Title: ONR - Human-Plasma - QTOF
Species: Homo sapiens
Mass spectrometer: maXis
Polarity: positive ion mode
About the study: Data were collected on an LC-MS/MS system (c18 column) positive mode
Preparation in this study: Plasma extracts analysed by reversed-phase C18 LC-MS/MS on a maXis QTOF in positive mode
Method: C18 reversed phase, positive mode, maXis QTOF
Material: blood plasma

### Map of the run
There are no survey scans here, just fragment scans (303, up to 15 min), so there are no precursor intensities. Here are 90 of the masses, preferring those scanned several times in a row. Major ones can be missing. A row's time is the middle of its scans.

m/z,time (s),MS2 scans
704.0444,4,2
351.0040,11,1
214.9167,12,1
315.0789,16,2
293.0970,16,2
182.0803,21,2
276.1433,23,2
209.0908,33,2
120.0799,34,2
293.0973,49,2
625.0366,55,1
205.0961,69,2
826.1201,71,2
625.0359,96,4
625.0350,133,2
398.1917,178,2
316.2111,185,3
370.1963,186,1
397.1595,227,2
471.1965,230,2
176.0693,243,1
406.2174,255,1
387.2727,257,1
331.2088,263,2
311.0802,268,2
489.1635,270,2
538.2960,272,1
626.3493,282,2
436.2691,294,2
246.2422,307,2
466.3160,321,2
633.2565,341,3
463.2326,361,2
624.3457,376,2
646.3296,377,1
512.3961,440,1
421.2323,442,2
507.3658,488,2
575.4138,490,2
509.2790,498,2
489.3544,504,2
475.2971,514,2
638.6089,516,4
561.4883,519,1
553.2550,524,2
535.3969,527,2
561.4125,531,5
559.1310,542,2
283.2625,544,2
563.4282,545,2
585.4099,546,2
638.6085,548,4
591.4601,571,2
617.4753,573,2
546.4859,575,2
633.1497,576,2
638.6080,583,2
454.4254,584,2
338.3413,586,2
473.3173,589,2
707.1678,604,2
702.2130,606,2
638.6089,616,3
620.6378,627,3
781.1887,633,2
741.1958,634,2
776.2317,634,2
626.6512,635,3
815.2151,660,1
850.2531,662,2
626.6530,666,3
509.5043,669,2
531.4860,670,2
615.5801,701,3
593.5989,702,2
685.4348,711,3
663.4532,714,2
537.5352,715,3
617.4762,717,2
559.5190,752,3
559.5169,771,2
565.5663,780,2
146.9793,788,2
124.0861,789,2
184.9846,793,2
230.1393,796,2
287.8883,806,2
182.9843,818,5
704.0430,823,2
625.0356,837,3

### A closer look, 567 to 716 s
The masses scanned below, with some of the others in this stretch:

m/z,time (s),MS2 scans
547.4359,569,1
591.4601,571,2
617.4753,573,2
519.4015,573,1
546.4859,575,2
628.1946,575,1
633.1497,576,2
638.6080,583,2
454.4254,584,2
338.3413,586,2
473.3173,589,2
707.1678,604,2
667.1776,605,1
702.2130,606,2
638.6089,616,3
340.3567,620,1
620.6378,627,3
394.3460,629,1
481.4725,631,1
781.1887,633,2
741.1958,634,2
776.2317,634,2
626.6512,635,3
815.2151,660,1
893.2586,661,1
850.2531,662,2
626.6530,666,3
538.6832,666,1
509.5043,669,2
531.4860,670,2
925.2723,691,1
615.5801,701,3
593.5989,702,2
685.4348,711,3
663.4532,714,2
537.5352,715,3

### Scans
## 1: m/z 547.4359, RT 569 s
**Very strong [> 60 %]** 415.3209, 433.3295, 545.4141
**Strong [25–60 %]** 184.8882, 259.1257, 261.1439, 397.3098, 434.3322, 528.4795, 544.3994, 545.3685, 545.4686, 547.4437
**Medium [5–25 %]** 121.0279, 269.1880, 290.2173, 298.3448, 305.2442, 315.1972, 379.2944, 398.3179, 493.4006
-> Tentative composition C34H59O5+. This scan alone may not settle the call. Much of the strong signal is not assigned to this ion.

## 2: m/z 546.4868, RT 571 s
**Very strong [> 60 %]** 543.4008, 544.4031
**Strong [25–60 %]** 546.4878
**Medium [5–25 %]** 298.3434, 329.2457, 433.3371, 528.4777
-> Tentative composition C35H64NO3+. This scan alone may not settle the call.

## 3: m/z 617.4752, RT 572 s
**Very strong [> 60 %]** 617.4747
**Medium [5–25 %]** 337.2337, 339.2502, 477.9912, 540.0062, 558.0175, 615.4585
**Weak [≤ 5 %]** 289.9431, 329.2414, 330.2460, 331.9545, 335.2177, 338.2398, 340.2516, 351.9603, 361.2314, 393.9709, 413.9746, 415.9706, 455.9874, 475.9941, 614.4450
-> Tentative composition C36H66NaO6+. This scan alone may not settle the call.

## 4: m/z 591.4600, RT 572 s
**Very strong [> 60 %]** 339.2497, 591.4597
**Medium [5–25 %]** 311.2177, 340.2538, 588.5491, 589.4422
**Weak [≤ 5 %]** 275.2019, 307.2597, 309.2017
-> Tentative composition C36H63O6+. This scan alone may not settle the call.
Fragment ions: 307.2597: C20H35O2+ | 311.2177: C18H31O4+ | 339.2497: C20H35O4+ | 591.4597: precursor

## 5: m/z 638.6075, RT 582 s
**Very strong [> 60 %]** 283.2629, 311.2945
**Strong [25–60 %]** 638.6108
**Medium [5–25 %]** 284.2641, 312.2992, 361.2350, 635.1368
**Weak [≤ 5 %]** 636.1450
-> Ranked ion formulas (unconfirmed): C40H80NO4+ 0.74. Assuming C40H80NO4+: assigned product ions: 311.2945 C20H39O2+, 283.2629 C18H35O2+.

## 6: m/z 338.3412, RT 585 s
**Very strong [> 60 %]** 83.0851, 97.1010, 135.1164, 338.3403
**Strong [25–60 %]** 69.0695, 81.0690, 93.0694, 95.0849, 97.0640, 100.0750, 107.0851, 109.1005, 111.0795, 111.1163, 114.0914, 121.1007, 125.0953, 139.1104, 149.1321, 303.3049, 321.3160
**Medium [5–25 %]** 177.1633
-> Ion C22H44NO+, likely [M+H]+ of C22H43NO; structure open. Class: Fatty Acyls.
Fragment ions: 69.0695: C5H9+ | 81.0690: C6H9+ | 83.0851: C6H11+ | 93.0694: C7H9+ | 95.0849: C7H11+ | 97.0640: C6H9O+ | 97.1010: C7H13+ | 100.0750: C5H10NO+ | 107.0851: C8H11+ | 109.1005: C8H13+ | 111.0795: C7H11O+ | 111.1163: C8H15+ | 114.0914: C6H12NO+ | 121.1007: C9H13+ | 125.0953: C8H13O+ | 135.1164: C10H15+ | 139.1104: C9H15O+ (loss of C13H29N) | 149.1321: C11H17+ | 177.1633: C13H21+ | 303.3049: C22H39+ (loss of H2O + NH3) | 338.3403: precursor

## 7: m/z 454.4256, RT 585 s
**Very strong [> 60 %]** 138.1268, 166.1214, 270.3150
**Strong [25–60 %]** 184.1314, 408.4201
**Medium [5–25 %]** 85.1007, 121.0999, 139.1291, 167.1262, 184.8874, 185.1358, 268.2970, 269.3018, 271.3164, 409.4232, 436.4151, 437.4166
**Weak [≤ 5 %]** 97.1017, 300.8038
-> Tentatively 10-(octadecylamino)-10-oxodecanoic acid, CCCCCCCCCCCCCCCCCCNC(=O)CCCCCCCCC(=O)O or a related isomer (C28H55NO3, [M+H]+). Class: Fatty Acyls.
Fragment ions: 85.1007: C6H13+ | 97.1017: C7H13+ | 121.0999: C9H13+ | 138.1268: C9H16N+ | 166.1214: C10H16NO+ | 184.1314: C10H18NO2+ | 268.2970: C18H38N+ (loss of C10H18O3) | 270.3150: C18H40N+ (loss of C10H16O3) | 408.4201: C27H54NO+ (loss of CH2O2) | 436.4151: C28H54NO2+ (loss of H2O)

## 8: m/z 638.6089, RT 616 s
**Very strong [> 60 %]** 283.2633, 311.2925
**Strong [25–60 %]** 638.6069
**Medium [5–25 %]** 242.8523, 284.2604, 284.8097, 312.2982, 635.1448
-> Tentative composition C40H80NO4+.
Fragment ions: 283.2633: C18H35O2+ | 311.2925: C20H39O2+ | 638.6069: precursor

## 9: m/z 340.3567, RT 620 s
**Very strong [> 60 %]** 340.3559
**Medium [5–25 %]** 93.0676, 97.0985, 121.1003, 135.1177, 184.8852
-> Ion formula C22H46NO+; adduct and structure open. This scan alone may not settle the call.

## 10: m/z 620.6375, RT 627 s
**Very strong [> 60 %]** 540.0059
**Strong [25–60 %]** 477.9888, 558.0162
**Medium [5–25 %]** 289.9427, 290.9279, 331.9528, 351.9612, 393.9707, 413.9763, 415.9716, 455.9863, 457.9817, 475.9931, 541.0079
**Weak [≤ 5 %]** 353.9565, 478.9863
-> Likely inorganic or metal-containing ion. This scan alone may not settle the call.

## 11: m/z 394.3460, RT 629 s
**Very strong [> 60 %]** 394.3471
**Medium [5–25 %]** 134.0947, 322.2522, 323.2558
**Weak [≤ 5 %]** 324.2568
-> [M+H]+ of C28H43N; best candidate, uncertain: DODPA, CC(C)(C)CC(C)(C)c1ccc(Nc2ccc(C(C)(C)CC(C)(C)C)cc2)cc1. Class: Benzene and substituted derivatives.
Fragment ions: 134.0947: C9H12N+ | 322.2522: C23H32N+ (loss of C5H12) | 394.3471: precursor
Structure candidates for C28H43N [M+H]+, most likely first: DODPA, CC(C)(C)CC(C)(C)c1ccc(Nc2ccc(C(C)(C)CC(C)(C)C)cc2)cc1, p=0.70 | CCCCCC(C)(C)c1ccc(Nc2ccc(C(C)(C)CCCCC)cc2)cc1, p=0.12 | CCC(C)(C)C(C)(C)c1ccc(Nc2ccc(C(C)(C)C(C)(C)CC)cc2)cc1, p=0.04 | none of these, p=0.14

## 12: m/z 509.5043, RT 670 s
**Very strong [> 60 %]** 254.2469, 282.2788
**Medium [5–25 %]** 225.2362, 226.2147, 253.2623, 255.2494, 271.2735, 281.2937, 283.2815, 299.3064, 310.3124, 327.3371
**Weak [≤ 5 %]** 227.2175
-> Tentatively N-[2-(tetradecanoylamino)ethyl]hexadecanamide, CCCCCCCCCCCCCCCC(=O)NCCNC(=O)CCCCCCCCCCCCC or a related isomer (C32H64N2O2, [M+H]+). Class: Fatty Acyls.
Fragment ions: 226.2147: C14H28NO+ | 253.2623: C16H33N2+ | 254.2469: C16H32NO+ | 271.2735: C16H35N2O+ | 281.2937: C18H37N2+ | 282.2788: C18H36NO+ | 327.3371: C20H43N2O+ (loss of C12H22O)

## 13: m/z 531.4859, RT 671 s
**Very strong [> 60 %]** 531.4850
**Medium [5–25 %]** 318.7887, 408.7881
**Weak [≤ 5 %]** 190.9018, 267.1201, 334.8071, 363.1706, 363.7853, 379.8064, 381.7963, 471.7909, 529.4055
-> Appears at about the same time as scan 12, and the two masses fit one molecule, C32H64N2O2, as [M+H]+ there and [M+Na]+ here. So this ion is probably C32H64N2NaO2+.

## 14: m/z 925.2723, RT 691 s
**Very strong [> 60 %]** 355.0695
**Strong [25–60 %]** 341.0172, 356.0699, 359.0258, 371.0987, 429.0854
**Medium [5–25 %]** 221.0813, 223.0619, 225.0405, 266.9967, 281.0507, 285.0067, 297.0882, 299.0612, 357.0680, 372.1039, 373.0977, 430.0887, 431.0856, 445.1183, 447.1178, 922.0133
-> Likely siloxane background ion.

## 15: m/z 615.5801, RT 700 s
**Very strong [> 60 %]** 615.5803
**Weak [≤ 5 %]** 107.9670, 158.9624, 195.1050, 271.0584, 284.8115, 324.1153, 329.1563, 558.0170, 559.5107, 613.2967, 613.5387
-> Ion formula C38H76N2NaO2+; adduct and structure open. Another ion of the same compound would help confirm this.

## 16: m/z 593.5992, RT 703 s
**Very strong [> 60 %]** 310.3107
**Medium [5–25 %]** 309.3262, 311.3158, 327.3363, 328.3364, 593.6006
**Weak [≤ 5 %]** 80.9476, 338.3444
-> Likely CCCCCCCCCCCCCCCCCC(=O)NCCNC(=O)CCCCCCCCCCCCCCCCC or a close isomer (C38H76N2O2, [M+H]+). Class: Fatty Acyls.
Fragment ions: 309.3262: C20H41N2+ | 310.3107: C20H40NO+ | 327.3363: C20H43N2O+ | 593.6006: precursor

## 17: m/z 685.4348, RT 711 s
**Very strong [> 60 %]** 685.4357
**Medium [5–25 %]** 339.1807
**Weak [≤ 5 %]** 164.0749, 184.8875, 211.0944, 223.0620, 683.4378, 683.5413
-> Ion formula C42H63NaO4P+; adduct and structure open. Another ion of the same compound would help confirm this.

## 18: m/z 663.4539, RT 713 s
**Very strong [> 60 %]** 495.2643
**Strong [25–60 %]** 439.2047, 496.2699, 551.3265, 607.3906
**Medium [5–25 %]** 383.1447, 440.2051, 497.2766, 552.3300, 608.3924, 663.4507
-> [M+H]+ of Tris(2,4-di-tert-butylphenyl)phosphate (C42H63O4P); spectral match. CC(C)(C)c1ccc(OP(=O)(Oc2ccc(C(C)(C)C)cc2C(C)(C)C)Oc2ccc(C(C)(C)C)cc2C(C)(C)C)c(C(C)(C)C)c1.
Fragment ions: 495.2643: C30H40O4P+ (loss of C12H24) | 497.2766: C30H42O4P+ (loss of C12H22) | 551.3265: C34H48O4P+ (loss of C8H16) | 607.3906: C38H56O4P+ (loss of C4H8) | 663.4507: precursor

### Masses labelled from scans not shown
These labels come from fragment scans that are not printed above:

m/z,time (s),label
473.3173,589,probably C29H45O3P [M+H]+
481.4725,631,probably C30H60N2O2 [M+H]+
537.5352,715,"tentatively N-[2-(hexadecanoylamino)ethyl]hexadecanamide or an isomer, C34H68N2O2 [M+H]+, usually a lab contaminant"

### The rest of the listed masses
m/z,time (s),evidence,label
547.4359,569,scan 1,tentatively C34H59O5+ (the spectrum may be mixed)
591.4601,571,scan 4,tentatively C36H63O6+
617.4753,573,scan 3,tentatively C36H66NaO6+
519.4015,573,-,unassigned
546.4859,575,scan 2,tentatively C35H64NO3+
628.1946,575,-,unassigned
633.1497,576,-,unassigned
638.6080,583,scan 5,unassigned
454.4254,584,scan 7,"tentatively 10-(octadecylamino)-10-oxodecanoic acid or an isomer, C28H55NO3 [M+H]+, usually a lab contaminant"
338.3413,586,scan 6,probably C22H43NO [M+H]+
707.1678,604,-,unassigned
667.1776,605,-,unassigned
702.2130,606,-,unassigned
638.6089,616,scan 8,tentatively C40H80NO4+
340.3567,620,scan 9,probably C22H46NO+
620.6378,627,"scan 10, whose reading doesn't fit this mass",unassigned
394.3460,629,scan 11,"tentatively DODPA, C28H43N [M+H]+, usually a lab contaminant"
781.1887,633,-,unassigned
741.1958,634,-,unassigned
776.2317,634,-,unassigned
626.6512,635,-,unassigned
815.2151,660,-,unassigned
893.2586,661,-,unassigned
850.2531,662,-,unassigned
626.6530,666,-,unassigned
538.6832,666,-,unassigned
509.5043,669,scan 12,"tentatively N-[2-(tetradecanoylamino)ethyl]hexadecanamide or an isomer, C32H64N2O2 [M+H]+, usually a lab contaminant"
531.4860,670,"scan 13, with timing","probably [M+Na]+ of the molecule that gives 509.5043 (C32H64N2O2), usually a lab contaminant"
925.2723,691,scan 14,probably a siloxane background ion
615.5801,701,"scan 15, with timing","probably [M+Na]+ of the molecule that gives 593.5989 (C38H76N2O2), usually a lab contaminant"
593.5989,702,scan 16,"likely CCCCCCCCCCCCCCCCCC(=O)NCCNC(=O)CCCCCCCCCCCCCCCCC or an isomer, C38H76N2O2 [M+H]+, usually a lab contaminant"
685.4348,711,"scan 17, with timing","probably [M+Na]+ of the molecule that gives 663.4532 (putatively Tris(2,4-di-tert-butylphenyl)phosphate), usually a lab contaminant"
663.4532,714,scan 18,"putatively Tris(2,4-di-tert-butylphenyl)phosphate, C42H63O4P [M+H]+, usually a lab contaminant"

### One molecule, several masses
- At 669 s, 2 masses probably come from one molecule, tentatively N-[2-(tetradecanoylamino)ethyl]hexadecanamide or an isomer (C32H64N2O2), usually a lab contaminant: 509.5043 [M+H]+ and 531.4860 [M+Na]+.
- At 702 s, 2 masses probably come from one molecule, likely CCCCCCCCCCCCCCCCCC(=O)NCCNC(=O)CCCCCCCCCCCCCCCCC or an isomer (C38H76N2O2), usually a lab contaminant: 593.5989 [M+H]+ and 615.5801 [M+Na]+.
- At 714 s, 2 masses probably come from one molecule, putatively Tris(2,4-di-tert-butylphenyl)phosphate (C42H63O4P), usually a lab contaminant: 663.4532 [M+H]+ and 685.4348 [M+Na]+.